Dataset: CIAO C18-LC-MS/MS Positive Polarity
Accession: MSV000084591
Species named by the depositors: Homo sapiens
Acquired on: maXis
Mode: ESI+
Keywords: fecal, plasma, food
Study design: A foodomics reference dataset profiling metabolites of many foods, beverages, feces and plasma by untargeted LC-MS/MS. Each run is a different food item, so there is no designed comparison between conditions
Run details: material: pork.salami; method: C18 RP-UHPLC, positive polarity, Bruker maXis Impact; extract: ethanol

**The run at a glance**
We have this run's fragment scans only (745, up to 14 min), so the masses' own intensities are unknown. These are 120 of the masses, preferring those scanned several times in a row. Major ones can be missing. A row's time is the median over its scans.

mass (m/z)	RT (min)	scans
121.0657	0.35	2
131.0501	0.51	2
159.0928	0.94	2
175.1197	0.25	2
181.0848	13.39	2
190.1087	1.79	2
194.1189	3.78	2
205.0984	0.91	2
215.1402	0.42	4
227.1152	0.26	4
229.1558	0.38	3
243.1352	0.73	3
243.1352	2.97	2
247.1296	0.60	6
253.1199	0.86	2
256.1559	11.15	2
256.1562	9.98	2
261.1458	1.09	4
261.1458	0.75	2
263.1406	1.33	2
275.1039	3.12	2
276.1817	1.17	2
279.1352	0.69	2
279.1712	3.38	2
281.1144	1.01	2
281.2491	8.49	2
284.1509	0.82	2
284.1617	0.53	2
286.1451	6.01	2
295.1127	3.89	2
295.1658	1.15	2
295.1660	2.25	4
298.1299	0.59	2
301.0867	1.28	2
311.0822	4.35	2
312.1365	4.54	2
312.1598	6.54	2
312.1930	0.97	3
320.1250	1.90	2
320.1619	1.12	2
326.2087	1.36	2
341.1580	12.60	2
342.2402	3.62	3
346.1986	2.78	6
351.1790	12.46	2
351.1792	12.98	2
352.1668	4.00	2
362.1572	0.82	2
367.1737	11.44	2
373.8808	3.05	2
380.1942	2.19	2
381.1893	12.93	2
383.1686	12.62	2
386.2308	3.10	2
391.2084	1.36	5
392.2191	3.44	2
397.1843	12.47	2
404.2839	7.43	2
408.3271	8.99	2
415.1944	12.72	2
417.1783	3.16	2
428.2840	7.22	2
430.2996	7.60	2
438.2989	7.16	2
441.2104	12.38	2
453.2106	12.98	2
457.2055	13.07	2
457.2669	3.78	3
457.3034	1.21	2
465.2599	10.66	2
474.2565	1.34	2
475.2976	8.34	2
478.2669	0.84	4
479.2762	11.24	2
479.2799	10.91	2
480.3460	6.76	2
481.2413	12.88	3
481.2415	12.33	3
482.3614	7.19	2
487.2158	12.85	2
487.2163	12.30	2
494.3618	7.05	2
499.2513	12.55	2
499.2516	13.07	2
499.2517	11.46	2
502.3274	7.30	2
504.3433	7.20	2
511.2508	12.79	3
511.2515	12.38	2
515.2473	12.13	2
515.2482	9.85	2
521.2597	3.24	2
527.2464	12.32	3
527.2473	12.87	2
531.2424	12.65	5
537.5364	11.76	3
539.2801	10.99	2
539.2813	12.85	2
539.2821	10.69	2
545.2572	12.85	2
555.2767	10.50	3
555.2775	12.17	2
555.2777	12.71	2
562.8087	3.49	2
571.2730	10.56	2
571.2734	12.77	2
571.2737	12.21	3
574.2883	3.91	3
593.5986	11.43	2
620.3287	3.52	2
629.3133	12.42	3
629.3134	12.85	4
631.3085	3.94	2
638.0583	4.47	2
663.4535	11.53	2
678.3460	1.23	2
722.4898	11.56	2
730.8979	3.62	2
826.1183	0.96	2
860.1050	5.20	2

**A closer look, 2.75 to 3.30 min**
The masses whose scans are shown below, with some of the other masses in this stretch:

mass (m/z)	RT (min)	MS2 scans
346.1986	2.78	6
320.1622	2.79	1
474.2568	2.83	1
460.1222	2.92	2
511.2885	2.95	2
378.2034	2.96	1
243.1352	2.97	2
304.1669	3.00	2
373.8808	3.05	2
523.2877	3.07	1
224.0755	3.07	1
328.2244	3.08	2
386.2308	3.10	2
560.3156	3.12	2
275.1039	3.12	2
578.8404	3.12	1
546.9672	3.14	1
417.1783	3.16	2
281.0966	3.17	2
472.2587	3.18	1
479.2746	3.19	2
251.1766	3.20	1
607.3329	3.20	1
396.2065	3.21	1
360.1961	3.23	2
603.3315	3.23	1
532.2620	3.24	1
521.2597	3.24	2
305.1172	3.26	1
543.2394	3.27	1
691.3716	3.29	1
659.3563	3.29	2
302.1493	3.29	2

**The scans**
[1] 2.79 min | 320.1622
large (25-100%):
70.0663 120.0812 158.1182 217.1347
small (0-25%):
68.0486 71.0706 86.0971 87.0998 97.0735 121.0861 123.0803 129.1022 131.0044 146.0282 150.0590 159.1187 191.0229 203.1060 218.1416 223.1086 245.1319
Assigned product ions: 223.1086 C11H15N2O3+, 217.1347 C13H17N2O+, 158.1182 C8H16NO2+, 120.0812 C8H10N+, 86.0971 C5H12N+, 70.0663 C4H8N+. [M+H]+ of C16H21N3O4; a weak lead is Pro-Phe-Gly, O=C(O)CNC(=O)C(Cc1ccccc1)NC(=O)C1CCCN1 or something close to it.
Structure candidates for C16H21N3O4 [M+H]+, most likely first: Pro-Phe-Gly, O=C(O)CNC(=O)C(Cc1ccccc1)NC(=O)C1CCCN1: 0.37 | other: 0.63

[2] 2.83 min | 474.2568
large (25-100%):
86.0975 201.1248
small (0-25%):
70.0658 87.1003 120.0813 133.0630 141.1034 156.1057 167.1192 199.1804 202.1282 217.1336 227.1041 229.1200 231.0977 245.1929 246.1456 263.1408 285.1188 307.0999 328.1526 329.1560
Low-mass fragments fit 120.0813 C8H10N+, 86.0975 C5H12N+, 70.0658 C4H8N+.

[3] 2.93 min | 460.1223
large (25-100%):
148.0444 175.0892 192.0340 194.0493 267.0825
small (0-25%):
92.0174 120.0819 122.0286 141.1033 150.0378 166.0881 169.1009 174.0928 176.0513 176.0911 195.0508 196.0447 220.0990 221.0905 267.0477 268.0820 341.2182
Formula candidates: C18H26N3O7S2+, score 0.09. Low-mass fragments fit 120.0819 C8H10N+.

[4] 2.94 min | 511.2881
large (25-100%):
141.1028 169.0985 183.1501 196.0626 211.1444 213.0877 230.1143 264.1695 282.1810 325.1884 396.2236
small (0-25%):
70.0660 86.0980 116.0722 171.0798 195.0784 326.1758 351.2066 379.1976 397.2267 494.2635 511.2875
Fragments: 169.0985 C8H13N2O2+, 141.1028 C7H13N2O+. Likely formula C23H38N6O7 ([M+H]+, ion C23H39N6O7+).
Structure candidates for C23H38N6O7 [M+H]+, most likely first: CC(C)CC(NC(=O)C1CCCN1C(=O)C(C)N)C(=O)NC(CC(N)=O)C(=O)N1CCCC1C(=O)O (in silico): 0.17 | other: 0.83

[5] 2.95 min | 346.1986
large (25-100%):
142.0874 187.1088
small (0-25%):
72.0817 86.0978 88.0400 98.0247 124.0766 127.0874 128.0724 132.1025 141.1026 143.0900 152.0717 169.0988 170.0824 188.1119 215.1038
[M+H]+ of C15H27N3O6; a weak lead is Asp-Val-Leu, CC(C)CC(NC(=O)C(NC(=O)C(N)CC(=O)O)C(C)C)C(=O)O or something close to it.
Structure candidates for C15H27N3O6 [M+H]+, most likely first: Asp-Val-Leu, CC(C)CC(NC(=O)C(NC(=O)C(N)CC(=O)O)C(C)C)C(=O)O: 0.18 | Asp-Val-Ile, CCC(C)C(NC(=O)C(NC(=O)C(N)CC(=O)O)C(C)C)C(=O)O: 0.08 | other: 0.74

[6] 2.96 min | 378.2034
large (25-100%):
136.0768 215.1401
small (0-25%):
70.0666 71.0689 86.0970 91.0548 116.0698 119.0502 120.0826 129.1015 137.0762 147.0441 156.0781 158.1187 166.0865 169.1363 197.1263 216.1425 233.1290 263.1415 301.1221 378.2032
Peaks explained: 215.1401 C10H19N2O3+, 136.0768 C8H10NO+. [M+H]+ of C19H27N3O5; probably Tyr-Pro-Val, CC(C)C(NC(=O)C1CCCN1C(=O)C(N)Cc1ccc(O)cc1)C(=O)O or a near isomer.

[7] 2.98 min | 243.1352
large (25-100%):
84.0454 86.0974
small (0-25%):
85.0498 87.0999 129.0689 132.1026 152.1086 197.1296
Assigned ions: 197.1296 C10H17N2O2+, 132.1026 C6H14NO2+, 86.0974 C5H12N+, 84.0454 C4H6NO+. Ion formula C11H19N2O4+; adduct and structure open. Class: Carboxylic acids and derivatives.

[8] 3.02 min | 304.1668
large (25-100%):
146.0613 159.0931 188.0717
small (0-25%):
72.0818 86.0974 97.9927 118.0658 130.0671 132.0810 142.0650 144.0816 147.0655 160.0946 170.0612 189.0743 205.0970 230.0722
[M+H]+ of C16H21N3O3; a weak lead is Val-trp, CC(C)C(N)C(=O)NC(Cc1c[nH]c2ccccc12)C(=O)O or something close to it. Class: Carboxylic acids and derivatives.

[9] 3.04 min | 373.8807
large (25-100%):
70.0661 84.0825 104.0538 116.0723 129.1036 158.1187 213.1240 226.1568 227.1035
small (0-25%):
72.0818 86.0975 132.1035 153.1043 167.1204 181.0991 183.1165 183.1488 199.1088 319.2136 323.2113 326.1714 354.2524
Low-mass fragments fit 153.1043 C8H13N2O+, 116.0723 C5H10NO2+, 86.0975 C5H12N+, 84.0825 C5H10N+, 70.0661 C4H8N+.

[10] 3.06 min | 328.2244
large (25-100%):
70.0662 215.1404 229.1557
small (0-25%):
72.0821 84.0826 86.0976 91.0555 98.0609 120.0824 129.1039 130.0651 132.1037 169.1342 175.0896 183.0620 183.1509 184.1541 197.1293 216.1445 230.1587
Fragments: 229.1557 C11H21N2O3+, 215.1404 C10H19N2O3+, 70.0662 C4H8N+. [M+H]+ of C16H29N3O4; a weak lead is CCC(C)C(NC(=O)C1CCCN1C(=O)C(N)C(C)C)C(=O)O or something close to it.
Structure candidates for C16H29N3O4 [M+H]+, most likely first: CCC(C)C(NC(=O)C1CCCN1C(=O)C(N)C(C)C)C(=O)O: 0.32 | Diprotin B, CC(C)CC(NC(=O)C1CCCN1C(=O)C(N)C(C)C)C(=O)O: 0.21 | Ile-Pro-Val, CCC(C)C(N)C(=O)N1CCCC1C(=O)NC(C(=O)O)C(C)C: 0.04 | other: 0.43

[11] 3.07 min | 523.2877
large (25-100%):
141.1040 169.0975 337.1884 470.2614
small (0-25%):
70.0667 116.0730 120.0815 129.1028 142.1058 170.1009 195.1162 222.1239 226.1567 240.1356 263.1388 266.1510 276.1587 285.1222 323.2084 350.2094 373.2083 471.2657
Low-mass fragments fit 141.1040 C7H13N2O+, 120.0815 C8H10N+, 70.0667 C4H8N+.

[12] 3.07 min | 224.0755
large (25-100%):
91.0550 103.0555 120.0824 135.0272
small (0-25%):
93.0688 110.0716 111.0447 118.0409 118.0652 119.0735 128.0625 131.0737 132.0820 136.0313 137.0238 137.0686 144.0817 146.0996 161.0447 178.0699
Fragment formulas: 144.0817 C10H10N+, 135.0272 C8H7S+, 120.0824 C8H10N+, 118.0652 C8H8N+, 103.0555 C8H7+, 91.0550 C7H7+. Likely formula C11H13NO2S ([M+H]+, ion C11H14NO2S+).
Structure candidates for C11H13NO2S [M+H]+, most likely first: 2-benzyl-1,3-thiazolidine-4-carboxylic acid, O=C(O)C1CSC(Cc2ccccc2)N1: 0.48 | O=C(O)C(CS)N=CCc1ccccc1 (in silico): 0.04 | other: 0.48

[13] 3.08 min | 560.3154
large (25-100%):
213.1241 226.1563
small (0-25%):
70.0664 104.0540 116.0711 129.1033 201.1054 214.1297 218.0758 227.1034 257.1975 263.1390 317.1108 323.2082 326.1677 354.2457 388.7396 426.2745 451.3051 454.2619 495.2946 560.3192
Low-mass fragments fit 116.0711 C5H10NO2+, 70.0664 C4H8N+.

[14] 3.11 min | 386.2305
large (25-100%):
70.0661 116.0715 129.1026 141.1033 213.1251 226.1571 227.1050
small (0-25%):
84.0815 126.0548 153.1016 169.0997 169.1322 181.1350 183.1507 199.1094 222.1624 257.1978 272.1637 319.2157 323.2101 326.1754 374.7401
Formula candidates: C18H32N3O6+, score 0.19. Losses from the precursor: C8H13NO5 to 183.1507. Low-mass fragments fit 116.0715 C5H10NO2+, 84.0815 C5H10N+, 70.0661 C4H8N+.

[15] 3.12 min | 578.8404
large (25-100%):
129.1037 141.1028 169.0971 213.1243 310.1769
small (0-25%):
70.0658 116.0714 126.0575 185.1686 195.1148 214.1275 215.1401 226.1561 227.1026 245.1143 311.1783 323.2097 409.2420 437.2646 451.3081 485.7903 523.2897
Low-mass fragments fit 116.0714 C5H10NO2+, 70.0658 C4H8N+.

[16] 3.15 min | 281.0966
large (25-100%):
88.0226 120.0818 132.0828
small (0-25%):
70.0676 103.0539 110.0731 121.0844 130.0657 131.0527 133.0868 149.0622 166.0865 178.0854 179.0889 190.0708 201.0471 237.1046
Assigned ions: 166.0865 C9H12NO2+, 132.0828 C9H10N+, 131.0527 C6H11OS+, 120.0818 C8H10N+, 103.0539 C8H7+, 88.0226 C3H6NS+. [M+H]+ of C13H16N2O3S; probably 3-phenyl-2-(1,3-thiazolidine-4-carbonylamino)propanoic acid, O=C(O)C(Cc1ccccc1)NC(=O)C1CSCN1 or a near isomer.

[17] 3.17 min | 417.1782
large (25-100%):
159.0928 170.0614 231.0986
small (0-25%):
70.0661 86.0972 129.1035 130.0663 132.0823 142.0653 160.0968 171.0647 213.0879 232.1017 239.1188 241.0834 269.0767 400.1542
Assigned ions: 231.0986 C9H15N2O5+, 170.0614 C11H8NO+, 159.0928 C10H11N2+, 130.0663 C9H8N+. [M+H]+ of C20H24N4O6; probably NC(Cc1c[nH]c2ccccc12)C(=O)N1CCCC1C(=O)NC(CC(=O)O)C(=O)O or a near isomer. Class: Carboxylic acids and derivatives.

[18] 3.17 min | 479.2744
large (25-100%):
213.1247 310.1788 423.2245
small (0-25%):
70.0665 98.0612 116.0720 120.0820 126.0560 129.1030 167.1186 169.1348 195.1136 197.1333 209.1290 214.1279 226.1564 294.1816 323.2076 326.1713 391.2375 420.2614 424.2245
Low-mass fragments fit 120.0820 C8H10N+, 116.0720 C5H10NO2+, 70.0665 C4H8N+.

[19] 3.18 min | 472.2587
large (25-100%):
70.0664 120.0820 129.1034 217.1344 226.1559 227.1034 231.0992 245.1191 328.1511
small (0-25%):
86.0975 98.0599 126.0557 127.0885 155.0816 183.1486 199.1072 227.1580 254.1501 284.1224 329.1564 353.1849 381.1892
Low-mass fragments fit 127.0885 C6H11N2O+, 120.0820 C8H10N+, 86.0975 C5H12N+, 70.0664 C4H8N+.

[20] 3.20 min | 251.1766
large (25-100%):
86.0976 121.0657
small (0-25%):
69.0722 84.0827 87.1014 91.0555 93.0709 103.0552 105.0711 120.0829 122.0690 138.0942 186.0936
Likely formula C14H22N2O2 ([M+H]+, ion C14H23N2O2+).

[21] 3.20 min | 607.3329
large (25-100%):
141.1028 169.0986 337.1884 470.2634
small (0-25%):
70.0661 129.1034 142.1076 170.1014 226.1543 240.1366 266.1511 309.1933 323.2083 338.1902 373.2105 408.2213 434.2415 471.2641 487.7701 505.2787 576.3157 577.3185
Low-mass fragments fit 70.0661 C4H8N+.

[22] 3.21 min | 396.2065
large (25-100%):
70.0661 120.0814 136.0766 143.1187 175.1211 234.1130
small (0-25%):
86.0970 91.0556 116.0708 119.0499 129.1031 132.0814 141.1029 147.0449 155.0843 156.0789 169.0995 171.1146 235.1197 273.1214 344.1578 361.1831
Low-mass fragments fit 120.0814 C8H10N+, 116.0708 C5H10NO2+, 91.0556 C7H7+, 86.0970 C5H12N+, 70.0661 C4H8N+.

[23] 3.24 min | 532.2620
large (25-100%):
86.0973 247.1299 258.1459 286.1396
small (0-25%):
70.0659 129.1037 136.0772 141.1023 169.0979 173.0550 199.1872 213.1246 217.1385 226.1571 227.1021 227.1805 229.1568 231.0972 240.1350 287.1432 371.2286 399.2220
Assigned ions: 258.1459 C11H20N3O4+, 86.0973 C5H12N+. Best ion formula, uncertain: C22H38N5O10+.

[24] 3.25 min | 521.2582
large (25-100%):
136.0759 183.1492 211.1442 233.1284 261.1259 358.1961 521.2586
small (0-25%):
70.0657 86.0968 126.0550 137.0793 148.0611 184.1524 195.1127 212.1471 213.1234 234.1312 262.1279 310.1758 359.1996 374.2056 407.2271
Likely formula C25H36N4O8 ([M+H]+, ion C25H37N4O8+). Class: Polypeptides.
Structure candidates for C25H36N4O8 [M+H]+, most likely first: CC(C)CC(NC(=O)C1CCCN1C(=O)C(N)Cc1ccc(O)cc1)C(=O)NC(CCC(=O)O)C(=O)O (in silico): 0.11 | CCC(C)C(NC(=O)C1CCCN1C(=O)C(N)Cc1ccc(O)cc1)C(=O)NC(CCC(=O)O)C(=O)O (in silico): 0.08 | other: 0.81

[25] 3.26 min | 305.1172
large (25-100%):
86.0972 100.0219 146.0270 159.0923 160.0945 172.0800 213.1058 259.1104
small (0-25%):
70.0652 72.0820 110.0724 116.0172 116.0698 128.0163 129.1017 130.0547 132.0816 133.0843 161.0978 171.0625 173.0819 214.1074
Assigned ions: 213.1058 C10H17N2OS+, 172.0800 C8H14NOS+, 100.0219 C4H6NS+. Likely formula C12H20N2O5S ([M+H]+, ion C12H21N2O5S+).
Structure candidates for C12H20N2O5S [M+H]+, most likely first: CCC(C)C(NC(=O)C1CSCC(C(=O)O)N1)C(=O)O (in silico): 0.09 | CCC(C)C(NC(=O)C1(C)NC(C(=O)O)CS1)C(=O)O (in silico): 0.05 | other: 0.86

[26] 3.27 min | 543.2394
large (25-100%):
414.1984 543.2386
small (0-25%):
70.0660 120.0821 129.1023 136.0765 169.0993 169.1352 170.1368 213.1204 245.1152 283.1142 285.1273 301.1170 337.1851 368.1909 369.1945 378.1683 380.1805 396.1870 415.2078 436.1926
Comes out with scan 24, and together they fit one molecule, C25H36N4O8, as [M+H]+ there and [M+Na]+ here. From this scan alone: Losses from the precursor: C5H7NO3 to 414.1984. Low-mass fragments fit 120.0821 C8H10N+, 70.0660 C4H8N+.

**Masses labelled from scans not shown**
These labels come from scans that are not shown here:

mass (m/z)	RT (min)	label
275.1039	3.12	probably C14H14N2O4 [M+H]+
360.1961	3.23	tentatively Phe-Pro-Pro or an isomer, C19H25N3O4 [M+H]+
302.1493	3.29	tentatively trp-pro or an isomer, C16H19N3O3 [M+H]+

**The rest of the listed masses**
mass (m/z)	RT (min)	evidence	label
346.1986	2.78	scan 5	tentatively Asp-Val-Leu or an isomer, C15H27N3O6 [M+H]+
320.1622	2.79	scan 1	tentatively Pro-Phe-Gly or an isomer, C16H21N3O4 [M+H]+
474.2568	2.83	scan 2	unknown
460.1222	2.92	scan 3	unknown
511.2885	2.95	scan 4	probably C23H38N6O7 [M+H]+
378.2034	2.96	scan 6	likely Tyr-Pro-Val or an isomer, C19H27N3O5 [M+H]+
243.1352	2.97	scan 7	C11H19N2O4+
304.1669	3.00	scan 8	tentatively Val-trp or an isomer, C16H21N3O3 [M+H]+
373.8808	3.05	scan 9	unknown
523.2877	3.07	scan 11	unknown
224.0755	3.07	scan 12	probably C11H13NO2S [M+H]+
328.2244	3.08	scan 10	tentatively CCC(C)C(NC(=O)C1CCCN1C(=O)C(N)C(C)C)C(=O)O or an isomer, C16H29N3O4 [M+H]+
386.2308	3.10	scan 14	unknown
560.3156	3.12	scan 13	unknown
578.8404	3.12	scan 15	unknown
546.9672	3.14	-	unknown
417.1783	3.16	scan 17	likely NC(Cc1c[nH]c2ccccc12)C(=O)N1CCCC1C(=O)NC(CC(=O)O)C(=O)O or an isomer, C20H24N4O6 [M+H]+
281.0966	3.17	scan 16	likely 3-phenyl-2-(1,3-thiazolidine-4-carbonylamino)propanoic acid or an isomer, C13H16N2O3S [M+H]+
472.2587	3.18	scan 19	unknown
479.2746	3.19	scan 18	unknown
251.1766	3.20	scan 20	probably C14H22N2O2 [M+H]+
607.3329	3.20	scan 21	unknown
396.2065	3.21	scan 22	unknown
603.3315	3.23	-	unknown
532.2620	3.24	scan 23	tentatively C22H38N5O10+
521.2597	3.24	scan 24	probably C25H36N4O8 [M+H]+
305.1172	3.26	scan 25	probably C12H20N2O5S [M+H]+
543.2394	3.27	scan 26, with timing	probably [M+Na]+ of the molecule that gives 521.2597 (C25H36N4O8)
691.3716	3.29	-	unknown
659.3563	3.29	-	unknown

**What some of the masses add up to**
- At 3.24 min, 2 masses probably come from one molecule, C25H36N4O8: 521.2597 [M+H]+ and 543.2394 [M+Na]+.